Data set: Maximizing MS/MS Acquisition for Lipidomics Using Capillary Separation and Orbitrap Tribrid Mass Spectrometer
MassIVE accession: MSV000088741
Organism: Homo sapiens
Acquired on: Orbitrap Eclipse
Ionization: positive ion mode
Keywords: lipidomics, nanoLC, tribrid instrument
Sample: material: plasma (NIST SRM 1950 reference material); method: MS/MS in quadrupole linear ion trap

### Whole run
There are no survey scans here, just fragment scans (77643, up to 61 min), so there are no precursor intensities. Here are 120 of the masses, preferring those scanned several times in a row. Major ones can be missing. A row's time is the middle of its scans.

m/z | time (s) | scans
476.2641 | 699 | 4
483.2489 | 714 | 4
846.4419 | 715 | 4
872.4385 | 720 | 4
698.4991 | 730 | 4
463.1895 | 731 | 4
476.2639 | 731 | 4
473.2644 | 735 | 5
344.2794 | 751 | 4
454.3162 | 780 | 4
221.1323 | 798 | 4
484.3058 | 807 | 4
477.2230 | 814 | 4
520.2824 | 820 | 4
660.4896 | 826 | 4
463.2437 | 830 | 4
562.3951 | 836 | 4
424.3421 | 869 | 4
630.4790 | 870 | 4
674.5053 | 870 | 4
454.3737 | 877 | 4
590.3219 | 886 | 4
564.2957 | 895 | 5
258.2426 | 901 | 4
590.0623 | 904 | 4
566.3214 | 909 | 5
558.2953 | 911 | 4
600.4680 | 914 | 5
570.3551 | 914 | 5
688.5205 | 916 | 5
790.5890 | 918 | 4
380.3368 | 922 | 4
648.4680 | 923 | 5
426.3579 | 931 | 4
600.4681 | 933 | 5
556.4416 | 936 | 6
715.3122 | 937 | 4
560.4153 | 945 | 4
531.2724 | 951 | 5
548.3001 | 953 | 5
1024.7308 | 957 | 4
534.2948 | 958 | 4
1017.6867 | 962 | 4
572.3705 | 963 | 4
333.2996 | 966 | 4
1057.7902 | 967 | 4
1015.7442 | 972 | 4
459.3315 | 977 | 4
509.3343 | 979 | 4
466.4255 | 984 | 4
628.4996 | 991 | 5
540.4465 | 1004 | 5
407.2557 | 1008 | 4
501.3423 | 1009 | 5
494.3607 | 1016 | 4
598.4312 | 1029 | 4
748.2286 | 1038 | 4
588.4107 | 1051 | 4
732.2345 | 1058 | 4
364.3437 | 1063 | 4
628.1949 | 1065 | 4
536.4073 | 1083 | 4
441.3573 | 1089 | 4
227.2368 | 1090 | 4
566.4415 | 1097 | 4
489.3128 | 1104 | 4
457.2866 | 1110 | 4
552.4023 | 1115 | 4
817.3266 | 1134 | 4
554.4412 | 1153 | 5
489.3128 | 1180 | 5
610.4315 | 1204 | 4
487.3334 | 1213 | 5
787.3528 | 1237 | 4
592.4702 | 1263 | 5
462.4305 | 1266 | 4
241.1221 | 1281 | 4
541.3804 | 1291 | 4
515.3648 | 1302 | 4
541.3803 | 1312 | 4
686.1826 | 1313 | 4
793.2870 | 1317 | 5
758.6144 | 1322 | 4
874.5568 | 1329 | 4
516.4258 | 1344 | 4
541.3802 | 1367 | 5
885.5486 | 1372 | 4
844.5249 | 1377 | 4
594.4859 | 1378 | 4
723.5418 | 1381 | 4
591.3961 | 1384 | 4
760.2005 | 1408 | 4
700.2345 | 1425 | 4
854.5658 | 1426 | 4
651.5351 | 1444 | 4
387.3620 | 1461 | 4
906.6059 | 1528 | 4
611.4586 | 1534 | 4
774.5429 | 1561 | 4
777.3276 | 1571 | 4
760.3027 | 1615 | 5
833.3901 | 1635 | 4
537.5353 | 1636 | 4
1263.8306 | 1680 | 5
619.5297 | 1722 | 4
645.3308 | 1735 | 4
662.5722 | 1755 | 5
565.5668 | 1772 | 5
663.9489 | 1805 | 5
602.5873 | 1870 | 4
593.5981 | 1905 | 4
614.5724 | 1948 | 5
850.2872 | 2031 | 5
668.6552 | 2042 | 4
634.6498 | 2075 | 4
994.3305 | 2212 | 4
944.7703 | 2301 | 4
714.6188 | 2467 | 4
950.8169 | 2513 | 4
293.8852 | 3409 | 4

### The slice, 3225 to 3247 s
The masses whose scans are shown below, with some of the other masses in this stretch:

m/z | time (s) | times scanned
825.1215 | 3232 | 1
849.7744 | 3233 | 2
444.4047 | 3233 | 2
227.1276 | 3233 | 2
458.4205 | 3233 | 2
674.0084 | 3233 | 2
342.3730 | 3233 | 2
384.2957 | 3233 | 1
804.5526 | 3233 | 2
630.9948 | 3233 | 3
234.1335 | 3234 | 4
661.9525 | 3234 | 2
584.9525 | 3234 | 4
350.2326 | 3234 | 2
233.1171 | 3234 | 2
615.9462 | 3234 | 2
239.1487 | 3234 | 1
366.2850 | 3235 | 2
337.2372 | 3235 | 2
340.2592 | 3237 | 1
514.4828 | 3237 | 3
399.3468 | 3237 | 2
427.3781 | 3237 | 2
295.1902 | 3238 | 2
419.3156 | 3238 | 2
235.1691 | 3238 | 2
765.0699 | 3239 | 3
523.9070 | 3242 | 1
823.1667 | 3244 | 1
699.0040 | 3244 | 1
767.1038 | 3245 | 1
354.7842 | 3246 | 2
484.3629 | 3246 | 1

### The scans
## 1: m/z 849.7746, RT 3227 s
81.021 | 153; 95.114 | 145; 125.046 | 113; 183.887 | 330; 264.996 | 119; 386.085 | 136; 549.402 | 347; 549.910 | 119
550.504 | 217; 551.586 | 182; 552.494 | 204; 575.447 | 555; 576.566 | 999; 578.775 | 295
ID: Tentative composition C53H102NO6+. What was isolated is the M+1 isotope of that ion.

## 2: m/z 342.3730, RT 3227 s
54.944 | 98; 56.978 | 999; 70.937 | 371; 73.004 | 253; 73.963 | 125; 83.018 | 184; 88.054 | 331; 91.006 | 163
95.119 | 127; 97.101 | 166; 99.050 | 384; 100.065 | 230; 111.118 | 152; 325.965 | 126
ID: No confident match or formula.

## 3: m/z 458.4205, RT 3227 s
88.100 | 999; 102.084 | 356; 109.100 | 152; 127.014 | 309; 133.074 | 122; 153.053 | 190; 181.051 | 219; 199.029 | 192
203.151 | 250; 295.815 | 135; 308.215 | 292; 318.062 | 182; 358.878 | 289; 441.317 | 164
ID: Tentative composition C27H56NO4+. A better scan would help confirm this. Much of the strong signal is not assigned to this ion.

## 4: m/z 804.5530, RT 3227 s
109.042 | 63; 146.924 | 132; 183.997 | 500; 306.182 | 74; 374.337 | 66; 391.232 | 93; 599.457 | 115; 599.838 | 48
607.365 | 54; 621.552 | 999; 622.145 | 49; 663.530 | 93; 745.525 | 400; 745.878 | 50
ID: Tentative composition C46H79NO8P+. Estimated probability 0.57.
Fragment ions: 599.457: C38H64O3P+; 306.182: C14H29NO4P+

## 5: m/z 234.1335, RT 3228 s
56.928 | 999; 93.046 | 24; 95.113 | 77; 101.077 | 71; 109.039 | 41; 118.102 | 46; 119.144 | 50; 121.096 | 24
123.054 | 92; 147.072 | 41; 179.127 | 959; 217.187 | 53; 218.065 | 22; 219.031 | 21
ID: Tentative composition C10H20NO5+. Much of the strong signal is not assigned to this ion.

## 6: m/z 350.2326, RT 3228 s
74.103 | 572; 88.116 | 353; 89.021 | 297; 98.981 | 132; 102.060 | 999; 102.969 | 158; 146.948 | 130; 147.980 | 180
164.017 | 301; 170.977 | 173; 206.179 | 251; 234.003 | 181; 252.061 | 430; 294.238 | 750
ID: Tentative composition C20H32NO4+. Much of the strong signal is not assigned to this ion.

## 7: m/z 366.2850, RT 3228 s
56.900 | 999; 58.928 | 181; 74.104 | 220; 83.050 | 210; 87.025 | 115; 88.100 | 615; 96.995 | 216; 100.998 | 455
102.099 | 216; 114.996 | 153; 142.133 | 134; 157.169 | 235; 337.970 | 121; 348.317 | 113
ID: No confident match or formula.

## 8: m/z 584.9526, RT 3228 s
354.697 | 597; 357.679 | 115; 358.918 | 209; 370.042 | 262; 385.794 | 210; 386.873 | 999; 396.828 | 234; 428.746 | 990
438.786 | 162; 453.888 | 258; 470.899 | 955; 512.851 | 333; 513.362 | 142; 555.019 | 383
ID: Reads as inorganic or metal-containing ion. Estimated probability 0.65.

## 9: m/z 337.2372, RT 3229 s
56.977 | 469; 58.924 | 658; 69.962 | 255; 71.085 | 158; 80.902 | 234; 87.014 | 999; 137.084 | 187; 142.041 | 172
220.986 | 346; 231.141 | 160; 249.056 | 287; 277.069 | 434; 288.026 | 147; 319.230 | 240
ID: Tentative composition C20H33O4+. Much of the strong signal is not assigned to this ion.

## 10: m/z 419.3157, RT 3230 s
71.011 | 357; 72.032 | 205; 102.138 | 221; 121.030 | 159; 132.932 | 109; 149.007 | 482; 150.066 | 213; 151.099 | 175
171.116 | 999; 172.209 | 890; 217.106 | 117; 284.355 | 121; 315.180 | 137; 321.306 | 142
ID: Tentative composition C26H43O4+. Much of the strong signal is not assigned to this ion.

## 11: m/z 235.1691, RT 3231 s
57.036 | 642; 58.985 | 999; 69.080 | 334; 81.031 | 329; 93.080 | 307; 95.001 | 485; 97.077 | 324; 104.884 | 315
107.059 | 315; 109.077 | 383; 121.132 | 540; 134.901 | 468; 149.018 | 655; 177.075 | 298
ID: Tentative composition C15H23O2+. Much of the strong signal is not assigned to this ion.

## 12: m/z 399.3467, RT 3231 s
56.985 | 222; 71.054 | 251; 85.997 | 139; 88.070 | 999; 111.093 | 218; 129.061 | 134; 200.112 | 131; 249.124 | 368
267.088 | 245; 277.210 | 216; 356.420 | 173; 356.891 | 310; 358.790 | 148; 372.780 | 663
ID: Tentative composition C24H47O4+. Much of the strong signal is not assigned to this ion.

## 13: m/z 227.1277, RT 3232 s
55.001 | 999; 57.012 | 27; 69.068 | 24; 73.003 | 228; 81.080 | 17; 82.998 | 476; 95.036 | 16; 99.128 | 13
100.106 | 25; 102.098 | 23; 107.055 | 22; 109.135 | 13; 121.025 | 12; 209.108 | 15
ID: Composition C12H19O4+; not identified further. A better scan would help confirm this. Much of the strong signal is not assigned to this ion.

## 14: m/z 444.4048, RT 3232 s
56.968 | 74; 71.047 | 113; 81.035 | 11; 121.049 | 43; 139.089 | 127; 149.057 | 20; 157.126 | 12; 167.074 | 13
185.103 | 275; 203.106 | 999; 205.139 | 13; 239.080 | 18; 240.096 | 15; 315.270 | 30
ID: Tentative composition C26H54NO4+.

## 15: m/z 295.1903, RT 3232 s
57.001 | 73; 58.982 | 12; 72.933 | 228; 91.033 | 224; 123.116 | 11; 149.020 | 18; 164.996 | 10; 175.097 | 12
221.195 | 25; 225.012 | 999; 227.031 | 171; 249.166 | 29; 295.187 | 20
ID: Reads as siloxane background ion. A better scan would help confirm this. Estimated probability 0.93.

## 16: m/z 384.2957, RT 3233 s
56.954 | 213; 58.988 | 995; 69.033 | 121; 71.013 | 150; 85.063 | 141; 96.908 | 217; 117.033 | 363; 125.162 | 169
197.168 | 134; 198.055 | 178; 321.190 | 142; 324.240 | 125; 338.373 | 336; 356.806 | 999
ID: Not annotated.

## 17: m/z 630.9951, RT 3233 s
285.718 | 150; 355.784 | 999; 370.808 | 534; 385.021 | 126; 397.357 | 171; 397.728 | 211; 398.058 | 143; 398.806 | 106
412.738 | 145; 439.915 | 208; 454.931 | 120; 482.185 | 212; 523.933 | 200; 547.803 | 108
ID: Reads as inorganic or metal-containing ion. Estimated probability 0.65.

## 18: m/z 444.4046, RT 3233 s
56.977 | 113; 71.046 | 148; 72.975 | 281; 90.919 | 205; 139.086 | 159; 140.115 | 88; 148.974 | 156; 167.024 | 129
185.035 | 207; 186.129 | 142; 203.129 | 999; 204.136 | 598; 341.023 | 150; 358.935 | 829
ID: Tentative composition C26H54NO4+. Much of the strong signal is not assigned to this ion.

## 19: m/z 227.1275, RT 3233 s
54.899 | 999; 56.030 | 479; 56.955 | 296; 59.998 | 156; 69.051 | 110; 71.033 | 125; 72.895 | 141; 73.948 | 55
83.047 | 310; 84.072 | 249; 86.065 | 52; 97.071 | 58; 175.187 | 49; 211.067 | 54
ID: Composition C12H19O4+; not identified further. A better scan would help confirm this. Much of the strong signal is not assigned to this ion.

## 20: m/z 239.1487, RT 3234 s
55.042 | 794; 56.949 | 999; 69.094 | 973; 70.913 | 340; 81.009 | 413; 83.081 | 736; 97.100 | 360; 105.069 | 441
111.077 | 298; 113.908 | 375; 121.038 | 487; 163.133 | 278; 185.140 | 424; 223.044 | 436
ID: Unassigned.

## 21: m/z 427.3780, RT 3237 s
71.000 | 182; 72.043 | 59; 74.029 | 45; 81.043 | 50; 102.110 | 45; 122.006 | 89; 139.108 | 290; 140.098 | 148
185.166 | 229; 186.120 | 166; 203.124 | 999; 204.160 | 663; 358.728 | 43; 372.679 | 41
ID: Composition C26H51O4+; not identified further. A better scan would help confirm this. Much of the strong signal is not assigned to this ion.

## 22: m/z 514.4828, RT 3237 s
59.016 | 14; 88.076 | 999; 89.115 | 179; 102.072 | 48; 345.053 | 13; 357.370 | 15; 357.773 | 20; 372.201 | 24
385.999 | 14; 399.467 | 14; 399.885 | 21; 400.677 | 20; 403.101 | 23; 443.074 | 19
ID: Tentative composition C31H64NO4+. Estimated probability 0.55.
Fragment ions: 88.076: C4H10NO+

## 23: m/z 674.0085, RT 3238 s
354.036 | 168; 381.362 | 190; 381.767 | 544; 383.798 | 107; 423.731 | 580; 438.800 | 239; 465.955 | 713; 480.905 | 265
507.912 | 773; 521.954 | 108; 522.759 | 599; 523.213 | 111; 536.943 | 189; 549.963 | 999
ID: Reads as inorganic or metal-containing ion. Estimated probability 0.65.

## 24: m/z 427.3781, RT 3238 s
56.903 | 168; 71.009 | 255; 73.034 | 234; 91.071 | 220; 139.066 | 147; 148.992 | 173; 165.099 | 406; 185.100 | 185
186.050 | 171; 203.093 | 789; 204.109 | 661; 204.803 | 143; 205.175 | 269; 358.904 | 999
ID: Composition C26H51O4+; not identified further. A better scan would help confirm this. Much of the strong signal is not assigned to this ion.

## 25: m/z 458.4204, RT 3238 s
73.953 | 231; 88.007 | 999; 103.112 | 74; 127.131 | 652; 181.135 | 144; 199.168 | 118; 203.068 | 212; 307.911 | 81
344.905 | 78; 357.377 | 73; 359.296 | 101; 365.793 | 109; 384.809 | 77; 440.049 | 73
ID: Tentative composition C27H56NO4+. Much of the strong signal is not assigned to this ion.

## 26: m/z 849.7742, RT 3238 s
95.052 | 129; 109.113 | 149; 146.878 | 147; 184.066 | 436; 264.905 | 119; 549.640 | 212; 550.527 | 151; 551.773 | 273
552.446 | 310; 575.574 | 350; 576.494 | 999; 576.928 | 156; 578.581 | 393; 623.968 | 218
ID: Tentative composition C53H102NO6+. What was isolated is the M+1 isotope of that ion.

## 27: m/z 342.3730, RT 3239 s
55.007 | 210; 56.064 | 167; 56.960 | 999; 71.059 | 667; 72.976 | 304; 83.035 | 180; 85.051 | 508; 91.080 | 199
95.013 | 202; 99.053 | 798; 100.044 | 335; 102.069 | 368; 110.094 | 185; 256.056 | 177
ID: No confident match or formula.

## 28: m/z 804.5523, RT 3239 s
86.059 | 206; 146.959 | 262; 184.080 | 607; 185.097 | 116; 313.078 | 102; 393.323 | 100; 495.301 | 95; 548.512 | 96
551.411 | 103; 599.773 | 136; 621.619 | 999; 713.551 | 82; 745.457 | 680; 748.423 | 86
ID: Tentative composition C44H80NNaO8P+. This ion alone may not settle the call.

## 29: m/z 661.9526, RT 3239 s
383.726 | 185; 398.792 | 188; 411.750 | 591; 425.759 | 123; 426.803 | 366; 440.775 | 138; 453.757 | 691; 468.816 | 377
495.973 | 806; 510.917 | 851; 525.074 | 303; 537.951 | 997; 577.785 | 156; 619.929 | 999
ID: Reads as inorganic or metal-containing ion. Estimated probability 0.65.

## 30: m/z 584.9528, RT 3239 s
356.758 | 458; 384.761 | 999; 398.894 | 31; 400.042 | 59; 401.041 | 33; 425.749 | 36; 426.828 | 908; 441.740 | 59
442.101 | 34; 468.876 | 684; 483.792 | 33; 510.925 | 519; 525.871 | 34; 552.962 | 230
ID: Reads as inorganic or metal-containing ion. Estimated probability 0.65.

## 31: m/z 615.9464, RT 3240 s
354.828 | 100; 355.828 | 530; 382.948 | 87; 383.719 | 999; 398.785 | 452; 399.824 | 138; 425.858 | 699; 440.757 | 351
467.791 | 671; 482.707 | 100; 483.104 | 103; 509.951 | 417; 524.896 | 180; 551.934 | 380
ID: Reads as inorganic or metal-containing ion. Estimated probability 0.65.

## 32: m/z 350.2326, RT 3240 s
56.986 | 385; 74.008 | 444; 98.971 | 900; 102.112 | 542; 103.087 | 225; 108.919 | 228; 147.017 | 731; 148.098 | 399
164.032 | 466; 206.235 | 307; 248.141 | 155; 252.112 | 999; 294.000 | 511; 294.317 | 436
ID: Tentative composition C20H32NO4+. Much of the strong signal is not assigned to this ion.

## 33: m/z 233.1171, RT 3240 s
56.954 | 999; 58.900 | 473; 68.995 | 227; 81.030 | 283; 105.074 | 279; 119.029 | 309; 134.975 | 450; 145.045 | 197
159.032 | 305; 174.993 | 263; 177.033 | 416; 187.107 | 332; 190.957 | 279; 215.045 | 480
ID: Tentative composition C14H17O3+. Much of the strong signal is not assigned to this ion.

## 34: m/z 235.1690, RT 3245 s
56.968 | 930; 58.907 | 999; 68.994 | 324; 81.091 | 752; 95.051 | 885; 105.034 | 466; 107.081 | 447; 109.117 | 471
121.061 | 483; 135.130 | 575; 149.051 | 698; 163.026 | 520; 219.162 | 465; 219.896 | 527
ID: Tentative composition C15H23O2+. Much of the strong signal is not assigned to this ion.

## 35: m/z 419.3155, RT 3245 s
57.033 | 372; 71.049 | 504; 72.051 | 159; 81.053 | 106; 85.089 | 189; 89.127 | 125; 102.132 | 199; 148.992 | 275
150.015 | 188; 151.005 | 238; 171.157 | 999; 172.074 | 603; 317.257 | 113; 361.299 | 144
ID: Tentative composition C26H43O4+. Much of the strong signal is not assigned to this ion.

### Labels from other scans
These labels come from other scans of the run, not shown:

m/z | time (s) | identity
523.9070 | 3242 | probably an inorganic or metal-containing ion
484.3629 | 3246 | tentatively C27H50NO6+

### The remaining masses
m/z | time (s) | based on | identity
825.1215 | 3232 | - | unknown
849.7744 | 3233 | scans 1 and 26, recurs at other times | perhaps an isotope peak of C53H102NO6+ (perhaps background, or a peak's tail)
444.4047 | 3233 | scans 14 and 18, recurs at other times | tentatively C26H54NO4+ (perhaps background, or a peak's tail)
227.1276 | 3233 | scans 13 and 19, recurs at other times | probably C12H19O4+ (the spectrum may be mixed) (perhaps background, or a peak's tail)
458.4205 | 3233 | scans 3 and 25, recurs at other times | tentatively C27H56NO4+ (the spectrum may be mixed) (perhaps background, or a peak's tail)
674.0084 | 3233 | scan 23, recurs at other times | probably an inorganic or metal-containing ion (perhaps background, or a peak's tail)
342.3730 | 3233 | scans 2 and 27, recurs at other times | unknown (perhaps background, or a peak's tail)
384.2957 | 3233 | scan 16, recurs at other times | unknown (perhaps background, or a peak's tail)
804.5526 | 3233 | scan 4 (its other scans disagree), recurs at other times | tentatively C46H79NO8P+ (perhaps background, or a peak's tail)
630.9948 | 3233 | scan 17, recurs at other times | probably an inorganic or metal-containing ion (perhaps background, or a peak's tail)
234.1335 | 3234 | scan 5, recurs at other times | tentatively C10H20NO5+ (the spectrum may be mixed) (perhaps background, or a peak's tail)
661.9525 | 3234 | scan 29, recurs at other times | probably an inorganic or metal-containing ion (perhaps background, or a peak's tail)
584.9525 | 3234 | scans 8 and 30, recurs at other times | probably an inorganic or metal-containing ion (perhaps background, or a peak's tail)
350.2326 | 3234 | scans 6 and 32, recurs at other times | tentatively C20H32NO4+ (the spectrum may be mixed) (perhaps background, or a peak's tail)
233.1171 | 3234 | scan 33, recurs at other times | tentatively C14H17O3+ (the spectrum may be mixed) (perhaps background, or a peak's tail)
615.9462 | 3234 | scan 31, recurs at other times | probably an inorganic or metal-containing ion (perhaps background, or a peak's tail)
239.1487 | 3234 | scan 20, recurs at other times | unknown (perhaps background, or a peak's tail)
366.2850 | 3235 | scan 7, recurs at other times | unknown (perhaps background, or a peak's tail)
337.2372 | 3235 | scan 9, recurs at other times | tentatively C20H33O4+ (the spectrum may be mixed) (perhaps background, or a peak's tail)
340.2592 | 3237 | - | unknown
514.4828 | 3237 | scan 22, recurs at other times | tentatively C31H64NO4+ (perhaps background, or a peak's tail)
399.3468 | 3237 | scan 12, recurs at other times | tentatively C24H47O4+ (the spectrum may be mixed) (perhaps background, or a peak's tail)
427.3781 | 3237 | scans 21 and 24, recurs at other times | probably C26H51O4+ (the spectrum may be mixed) (perhaps background, or a peak's tail)
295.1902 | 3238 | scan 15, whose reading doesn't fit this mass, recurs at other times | unknown (perhaps background, or a peak's tail)
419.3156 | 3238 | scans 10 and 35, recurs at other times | tentatively C26H43O4+ (the spectrum may be mixed) (perhaps background, or a peak's tail)
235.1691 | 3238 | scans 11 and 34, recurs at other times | tentatively C15H23O2+ (the spectrum may be mixed) (perhaps background, or a peak's tail)
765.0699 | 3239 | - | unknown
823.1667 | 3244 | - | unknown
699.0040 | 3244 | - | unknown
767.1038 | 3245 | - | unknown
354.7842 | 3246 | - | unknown